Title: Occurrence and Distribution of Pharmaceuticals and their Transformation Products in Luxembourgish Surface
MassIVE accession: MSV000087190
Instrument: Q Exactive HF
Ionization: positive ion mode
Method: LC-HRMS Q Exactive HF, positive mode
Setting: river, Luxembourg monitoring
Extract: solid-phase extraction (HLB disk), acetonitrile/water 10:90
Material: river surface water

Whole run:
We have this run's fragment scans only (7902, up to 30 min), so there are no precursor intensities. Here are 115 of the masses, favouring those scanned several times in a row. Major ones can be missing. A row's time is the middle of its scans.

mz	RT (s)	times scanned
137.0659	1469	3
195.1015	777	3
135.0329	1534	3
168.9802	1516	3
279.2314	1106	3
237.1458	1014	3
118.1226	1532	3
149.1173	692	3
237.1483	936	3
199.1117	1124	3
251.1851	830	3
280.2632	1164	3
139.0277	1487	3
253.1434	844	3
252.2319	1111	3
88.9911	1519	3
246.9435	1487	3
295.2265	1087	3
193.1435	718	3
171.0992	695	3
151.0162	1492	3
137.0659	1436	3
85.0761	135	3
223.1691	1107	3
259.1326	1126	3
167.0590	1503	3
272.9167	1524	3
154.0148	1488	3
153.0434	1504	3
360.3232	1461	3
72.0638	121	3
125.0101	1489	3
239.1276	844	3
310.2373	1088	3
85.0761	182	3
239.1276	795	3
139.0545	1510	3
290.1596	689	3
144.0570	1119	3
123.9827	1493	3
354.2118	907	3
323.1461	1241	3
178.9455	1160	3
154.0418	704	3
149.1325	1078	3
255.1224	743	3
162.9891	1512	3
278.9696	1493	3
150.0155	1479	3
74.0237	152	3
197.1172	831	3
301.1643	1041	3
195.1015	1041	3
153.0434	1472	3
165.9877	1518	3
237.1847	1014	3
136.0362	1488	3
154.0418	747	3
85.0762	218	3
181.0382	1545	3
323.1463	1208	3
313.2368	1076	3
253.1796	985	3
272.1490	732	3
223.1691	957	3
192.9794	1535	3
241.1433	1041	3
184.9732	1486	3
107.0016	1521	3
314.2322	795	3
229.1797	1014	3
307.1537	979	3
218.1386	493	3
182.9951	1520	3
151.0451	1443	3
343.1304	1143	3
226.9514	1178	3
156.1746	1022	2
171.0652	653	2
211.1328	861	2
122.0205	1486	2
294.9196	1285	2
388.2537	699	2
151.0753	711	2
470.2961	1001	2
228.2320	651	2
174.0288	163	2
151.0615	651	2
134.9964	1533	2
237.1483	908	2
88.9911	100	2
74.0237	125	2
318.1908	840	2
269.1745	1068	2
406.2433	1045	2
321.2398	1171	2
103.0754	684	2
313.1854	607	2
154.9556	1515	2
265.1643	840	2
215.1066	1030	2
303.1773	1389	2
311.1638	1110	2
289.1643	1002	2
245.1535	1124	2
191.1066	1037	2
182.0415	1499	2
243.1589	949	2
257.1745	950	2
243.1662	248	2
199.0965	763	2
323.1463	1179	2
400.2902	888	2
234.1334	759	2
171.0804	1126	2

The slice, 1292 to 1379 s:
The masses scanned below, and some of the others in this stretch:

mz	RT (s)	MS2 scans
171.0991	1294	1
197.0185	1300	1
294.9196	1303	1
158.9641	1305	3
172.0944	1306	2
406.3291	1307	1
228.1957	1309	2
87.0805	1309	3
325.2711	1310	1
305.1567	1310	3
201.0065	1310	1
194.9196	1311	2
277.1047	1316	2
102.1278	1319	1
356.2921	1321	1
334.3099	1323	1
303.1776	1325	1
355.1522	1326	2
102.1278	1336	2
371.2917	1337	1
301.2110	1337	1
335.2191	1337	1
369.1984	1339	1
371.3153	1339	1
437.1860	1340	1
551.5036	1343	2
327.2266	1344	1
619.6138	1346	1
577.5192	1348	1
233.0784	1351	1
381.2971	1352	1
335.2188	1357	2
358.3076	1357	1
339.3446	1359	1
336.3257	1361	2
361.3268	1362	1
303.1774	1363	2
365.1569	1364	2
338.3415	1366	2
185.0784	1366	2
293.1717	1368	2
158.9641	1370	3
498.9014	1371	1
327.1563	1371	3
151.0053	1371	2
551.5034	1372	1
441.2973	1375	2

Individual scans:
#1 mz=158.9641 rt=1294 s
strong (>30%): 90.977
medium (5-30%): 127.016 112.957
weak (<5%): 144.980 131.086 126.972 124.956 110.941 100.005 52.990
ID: Likely salt cluster ion. Confidence 0.80.

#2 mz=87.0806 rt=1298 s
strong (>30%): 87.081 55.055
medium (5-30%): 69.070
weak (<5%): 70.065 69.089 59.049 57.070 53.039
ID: C5H11O+; most likely C5H10O as [M+H]+. No structure assigned. Confidence 1.00. Class: Organooxygen compounds.
Assigned peaks: 53.039: C4H5+; 55.055: C4H7+ (loss of CH4O); 59.049: C3H7O+ (loss of C2H4); 69.070: C5H9+ (loss of H2O); 87.081: C5H11O+ (precursor)
Ranked candidates for C5H10O [M+H]+: 6% Pentanal, CCCCC=O; 5% 2-Pentanone, CCCC(C)=O; 5% Isovaleraldehyde, CC(C)CC=O; 84% none of these

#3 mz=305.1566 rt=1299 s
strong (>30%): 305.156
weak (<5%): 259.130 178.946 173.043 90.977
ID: Ion formula probably C12H26NaO7+. Another ion of the same compound would help confirm this.

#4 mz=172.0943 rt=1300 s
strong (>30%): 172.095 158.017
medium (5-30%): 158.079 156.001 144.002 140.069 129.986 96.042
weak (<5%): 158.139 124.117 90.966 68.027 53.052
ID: Probably not a sample metabolite as such: magnesium adduct ion, MgC7H16O3+. Confidence 0.76.

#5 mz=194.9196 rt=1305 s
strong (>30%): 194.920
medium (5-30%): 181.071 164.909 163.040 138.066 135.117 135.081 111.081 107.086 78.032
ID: Mass differences fit CH2O to 164.909.

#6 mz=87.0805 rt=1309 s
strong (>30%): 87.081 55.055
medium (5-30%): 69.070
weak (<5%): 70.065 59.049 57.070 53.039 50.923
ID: C5H11O+; most likely C5H10O as [M+H]+. No structure assigned. Confidence 1.00. Class: Organooxygen compounds.
Assigned peaks: 55.055: C4H7+ (loss of CH4O); 59.049: C3H7O+ (loss of C2H4); 69.070: C5H9+ (loss of H2O); 87.081: C5H11O+ (precursor)
Ranked candidates for C5H10O [M+H]+: 6% Pentanal, CCCCC=O; 5% 2-Pentanone, CCCC(C)=O; 5% Isovaleraldehyde, CC(C)CC=O; 84% none of these

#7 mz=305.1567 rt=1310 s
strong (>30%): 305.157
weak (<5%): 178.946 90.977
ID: Ion formula probably C12H26NaO7+. Another ion of the same compound would help confirm this.

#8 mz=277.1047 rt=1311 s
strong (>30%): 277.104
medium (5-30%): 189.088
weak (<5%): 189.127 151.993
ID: Composition C13H18NaO5+; not identified further. Confidence 0.95.
Assigned peaks: 189.088: C10H14NaO2+ (loss of C3H4O3); 277.104: C13H18NaO5+ (precursor)

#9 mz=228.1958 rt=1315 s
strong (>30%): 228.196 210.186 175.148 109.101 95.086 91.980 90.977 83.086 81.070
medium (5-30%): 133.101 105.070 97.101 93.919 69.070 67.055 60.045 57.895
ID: C13H26NO2+; most likely C13H25NO2 as [M+H]+. No structure assigned. Confidence 0.80.
Assigned peaks: 60.045: C2H6NO+; 67.055: C5H7+; 69.070: C5H9+; 81.070: C6H9+; 83.086: C6H11+; 95.086: C7H11+; 97.101: C7H13+; 105.070: C8H9+; 109.101: C8H13+; 133.101: C10H13+; 175.148: C13H19+ (loss of 2 H2O + NH3); 210.186: C13H24NO+ (loss of H2O); 228.196: C13H26NO2+ (precursor)

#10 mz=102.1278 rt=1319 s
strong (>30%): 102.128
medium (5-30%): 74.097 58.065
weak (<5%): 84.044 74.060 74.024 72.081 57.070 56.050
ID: C6H16N+; most likely C6H15N as [M+H]+. No structure assigned. Confidence 0.96. Class: Organonitrogen compounds.
Assigned peaks: 57.070: C4H9+ (loss of C2H7N); 58.065: C3H8N+ (loss of C3H8); 72.081: C4H10N+ (loss of C2H6); 74.097: C4H12N+ (loss of C2H4); 102.128: C6H16N+ (precursor)
Ranked candidates for C6H15N [M+H]+: 55% Triethylamine, CCN(CC)CC; 4% hexylamine, CCCCCCN; 41% none of these

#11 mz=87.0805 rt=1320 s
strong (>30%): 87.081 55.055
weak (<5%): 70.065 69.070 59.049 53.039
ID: C5H11O+; most likely C5H10O as [M+H]+. No structure assigned. Confidence 1.00.
Assigned peaks: 55.055: C4H7+ (loss of CH4O); 59.049: C3H7O+ (loss of C2H4); 69.070: C5H9+ (loss of H2O); 87.081: C5H11O+ (precursor)
Ranked candidates for C5H10O [M+H]+: 6% Pentanal, CCCCC=O; 5% 2-Pentanone, CCCC(C)=O; 5% Isovaleraldehyde, CC(C)CC=O; 84% none of these

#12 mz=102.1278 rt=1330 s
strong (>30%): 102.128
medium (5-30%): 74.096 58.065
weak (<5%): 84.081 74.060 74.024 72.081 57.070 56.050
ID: C6H16N+; most likely C6H15N as [M+H]+. No structure assigned. Confidence 0.95.
Assigned peaks: 58.065: C3H8N+ (loss of C3H8); 72.081: C4H10N+ (loss of C2H6); 74.096: C4H12N+ (loss of C2H4); 102.128: C6H16N+ (precursor)
Ranked candidates for C6H15N [M+H]+: 55% Triethylamine, CCN(CC)CC; 4% hexylamine, CCCCCCN; 41% none of these

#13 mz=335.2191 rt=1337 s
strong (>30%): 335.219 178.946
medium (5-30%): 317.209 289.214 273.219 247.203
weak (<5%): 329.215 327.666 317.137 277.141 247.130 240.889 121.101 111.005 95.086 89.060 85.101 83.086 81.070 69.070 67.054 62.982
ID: C18H32NaO4+; most likely C18H32O4 as [M+Na]+. No structure assigned. Confidence 0.84.
Assigned peaks: 67.054: C5H7+; 69.070: C5H9+; 81.070: C6H9+; 83.086: C6H11+; 85.101: C6H13+; 95.086: C7H11+; 111.005: C3H4NaO3+; 121.101: C9H13+; 247.130: C13H20NaO3+ (loss of C5H12O); 247.203: C15H28NaO+ (loss of C3H4O3); 273.219: C17H30NaO+ (loss of CH2O3); 277.141: C14H22NaO4+ (loss of C4H10); 289.214: C17H30NaO2+ (loss of CH2O2); 317.209: C18H30NaO3+ (loss of H2O); 335.219: C18H32NaO4+ (precursor)

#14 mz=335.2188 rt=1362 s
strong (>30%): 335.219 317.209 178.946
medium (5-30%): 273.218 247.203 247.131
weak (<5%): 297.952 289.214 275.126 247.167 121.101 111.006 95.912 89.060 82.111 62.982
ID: C18H32NaO4+; most likely C18H32O4 as [M+Na]+. No structure assigned. Confidence 0.86.
Assigned peaks: 111.006: C3H4NaO3+; 121.101: C9H13+; 247.131: C13H20NaO3+ (loss of C5H12O); 247.167: C14H24NaO2+ (loss of C4H8O2); 247.203: C15H28NaO+ (loss of C3H4O3); 273.218: C17H30NaO+ (loss of CH2O3); 289.214: C17H30NaO2+ (loss of CH2O2); 317.209: C18H30NaO3+ (loss of H2O); 335.219: C18H32NaO4+ (precursor)

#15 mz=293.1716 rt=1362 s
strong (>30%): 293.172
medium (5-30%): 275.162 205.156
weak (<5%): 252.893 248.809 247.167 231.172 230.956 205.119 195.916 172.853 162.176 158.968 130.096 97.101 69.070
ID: C15H26NaO4+; most likely C15H26O4 as [M+Na]+. No structure assigned. Confidence 0.80.
Assigned peaks: 69.070: C5H9+; 97.101: C7H13+; 205.119: C11H18NaO2+ (loss of C4H8O2); 205.156: C12H22NaO+ (loss of C3H4O3); 231.172: C14H24NaO+ (loss of CH2O3); 247.167: C14H24NaO2+ (loss of CH2O2); 275.162: C15H24NaO3+ (loss of H2O); 293.172: C15H26NaO4+ (precursor)

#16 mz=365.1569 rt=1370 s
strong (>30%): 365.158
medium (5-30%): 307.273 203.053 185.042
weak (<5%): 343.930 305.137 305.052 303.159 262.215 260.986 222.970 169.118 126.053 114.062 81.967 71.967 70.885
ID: C17H26NaO7+; most likely C17H26O7 as [M+Na]+. No structure assigned.

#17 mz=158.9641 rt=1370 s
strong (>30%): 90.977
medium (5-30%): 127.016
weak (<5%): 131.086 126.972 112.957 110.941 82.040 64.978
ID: Likely salt cluster ion. Confidence 0.80.

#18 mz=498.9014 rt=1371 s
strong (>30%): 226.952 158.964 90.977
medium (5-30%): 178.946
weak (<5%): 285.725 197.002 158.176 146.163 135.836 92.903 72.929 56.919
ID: Likely salt cluster ion. Confidence 0.96.

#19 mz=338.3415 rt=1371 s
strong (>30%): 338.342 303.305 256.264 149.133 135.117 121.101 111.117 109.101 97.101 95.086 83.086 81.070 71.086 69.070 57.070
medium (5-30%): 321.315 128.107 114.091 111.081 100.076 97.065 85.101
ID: C22H44NO+; most likely C22H43NO as [M+H]+. No structure assigned. Confidence 0.76.
Assigned peaks: 57.070: C4H9+; 69.070: C5H9+; 71.086: C5H11+; 81.070: C6H9+; 83.086: C6H11+; 85.101: C6H13+; 95.086: C7H11+; 97.065: C6H9O+; 97.101: C7H13+; 100.076: C5H10NO+; 109.101: C8H13+; 111.081: C7H11O+; 111.117: C8H15+; 114.091: C6H12NO+; 121.101: C9H13+; 128.107: C7H14NO+; 135.117: C10H15+; 149.133: C11H17+; 256.264: C16H34NO+ (loss of C6H10); 303.305: C22H39+ (loss of H2O + NH3); 321.315: C22H41O+ (loss of NH3); 338.342: C22H44NO+ (precursor)

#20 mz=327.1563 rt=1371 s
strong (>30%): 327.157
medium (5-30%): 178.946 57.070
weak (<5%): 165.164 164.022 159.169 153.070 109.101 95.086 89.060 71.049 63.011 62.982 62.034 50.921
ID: Ion formula probably C18H24NaO4+. This scan alone may not settle the call.

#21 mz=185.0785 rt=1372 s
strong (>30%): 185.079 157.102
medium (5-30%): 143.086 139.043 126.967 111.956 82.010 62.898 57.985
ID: Unknown.

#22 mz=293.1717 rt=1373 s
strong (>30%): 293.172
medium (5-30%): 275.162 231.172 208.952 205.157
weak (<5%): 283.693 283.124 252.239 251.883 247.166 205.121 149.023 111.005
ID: C15H26NaO4+; most likely C15H26O4 as [M+Na]+. No structure assigned. Confidence 0.81.
Assigned peaks: 111.005: C3H4NaO3+; 205.121: C11H18NaO2+ (loss of C4H8O2); 205.157: C12H22NaO+ (loss of C3H4O3); 231.172: C14H24NaO+ (loss of CH2O3); 247.166: C14H24NaO2+ (loss of CH2O2); 275.162: C15H24NaO3+ (loss of H2O); 293.172: C15H26NaO4+ (precursor)

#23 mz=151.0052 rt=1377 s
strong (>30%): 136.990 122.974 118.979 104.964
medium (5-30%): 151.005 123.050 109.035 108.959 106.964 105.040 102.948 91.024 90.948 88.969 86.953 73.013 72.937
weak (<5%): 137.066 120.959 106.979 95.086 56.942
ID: Probably not a sample metabolite as such: iron adduct ion, FeC3H11O3+. Confidence 0.97.

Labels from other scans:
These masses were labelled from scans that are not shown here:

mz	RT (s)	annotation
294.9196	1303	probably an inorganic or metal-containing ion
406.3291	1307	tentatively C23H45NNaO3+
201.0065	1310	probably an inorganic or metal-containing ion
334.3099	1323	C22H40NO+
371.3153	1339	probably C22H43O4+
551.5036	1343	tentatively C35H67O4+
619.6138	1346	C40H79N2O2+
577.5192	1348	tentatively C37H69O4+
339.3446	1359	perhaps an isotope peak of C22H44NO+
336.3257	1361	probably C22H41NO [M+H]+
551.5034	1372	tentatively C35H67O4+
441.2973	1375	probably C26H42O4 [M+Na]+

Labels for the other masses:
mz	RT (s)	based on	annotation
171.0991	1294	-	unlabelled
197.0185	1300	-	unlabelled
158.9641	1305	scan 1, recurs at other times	probably a salt cluster ion (perhaps background, or a peak's tail)
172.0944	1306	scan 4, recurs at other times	probably a magnesium adduct ion (perhaps background, or a peak's tail)
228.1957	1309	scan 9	probably C13H25NO2 [M+H]+
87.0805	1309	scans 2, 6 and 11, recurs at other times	probably C5H10O [M+H]+ (perhaps background, or a peak's tail)
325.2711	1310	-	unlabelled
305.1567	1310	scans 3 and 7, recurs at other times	tentatively C12H26NaO7+ (perhaps background, or a peak's tail)
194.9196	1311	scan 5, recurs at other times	unlabelled (perhaps background, or a peak's tail)
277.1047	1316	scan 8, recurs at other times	C13H18NaO5+ (perhaps background, or a peak's tail)
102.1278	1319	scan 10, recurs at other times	probably C6H15N [M+H]+ (perhaps background, or a peak's tail)
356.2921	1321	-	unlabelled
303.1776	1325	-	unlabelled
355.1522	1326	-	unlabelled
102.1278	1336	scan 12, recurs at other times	probably C6H15N [M+H]+ (perhaps background, or a peak's tail)
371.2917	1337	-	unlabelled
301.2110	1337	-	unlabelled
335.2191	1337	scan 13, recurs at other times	probably C18H32O4 [M+Na]+ (perhaps background, or a peak's tail)
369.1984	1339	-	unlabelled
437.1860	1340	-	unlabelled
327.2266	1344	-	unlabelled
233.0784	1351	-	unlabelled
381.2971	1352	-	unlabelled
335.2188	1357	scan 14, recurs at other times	probably C18H32O4 [M+Na]+ (perhaps background, or a peak's tail)
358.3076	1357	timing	probably [M+Na]+ of the molecule that gives 336.3257 (C22H41NO)
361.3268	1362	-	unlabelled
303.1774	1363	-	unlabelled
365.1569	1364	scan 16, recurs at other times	probably C17H26O7 [M+Na]+ (perhaps background, or a peak's tail)
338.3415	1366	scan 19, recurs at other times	probably C22H43NO [M+H]+ (perhaps background, or a peak's tail)
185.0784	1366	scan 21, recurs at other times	unlabelled (perhaps background, or a peak's tail)
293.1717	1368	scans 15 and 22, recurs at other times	probably C15H26O4 [M+Na]+ (perhaps background, or a peak's tail)
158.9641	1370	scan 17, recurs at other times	probably a salt cluster ion (perhaps background, or a peak's tail)
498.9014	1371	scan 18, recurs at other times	probably a salt cluster ion (perhaps background, or a peak's tail)
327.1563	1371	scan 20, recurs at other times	tentatively C18H24NaO4+ (perhaps background, or a peak's tail)
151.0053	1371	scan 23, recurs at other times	probably an iron adduct ion (perhaps background, or a peak's tail)

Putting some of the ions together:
- At 1361 s, 2 masses probably come from one molecule, C22H41NO: 336.3257 [M+H]+ and 358.3076 [M+Na]+.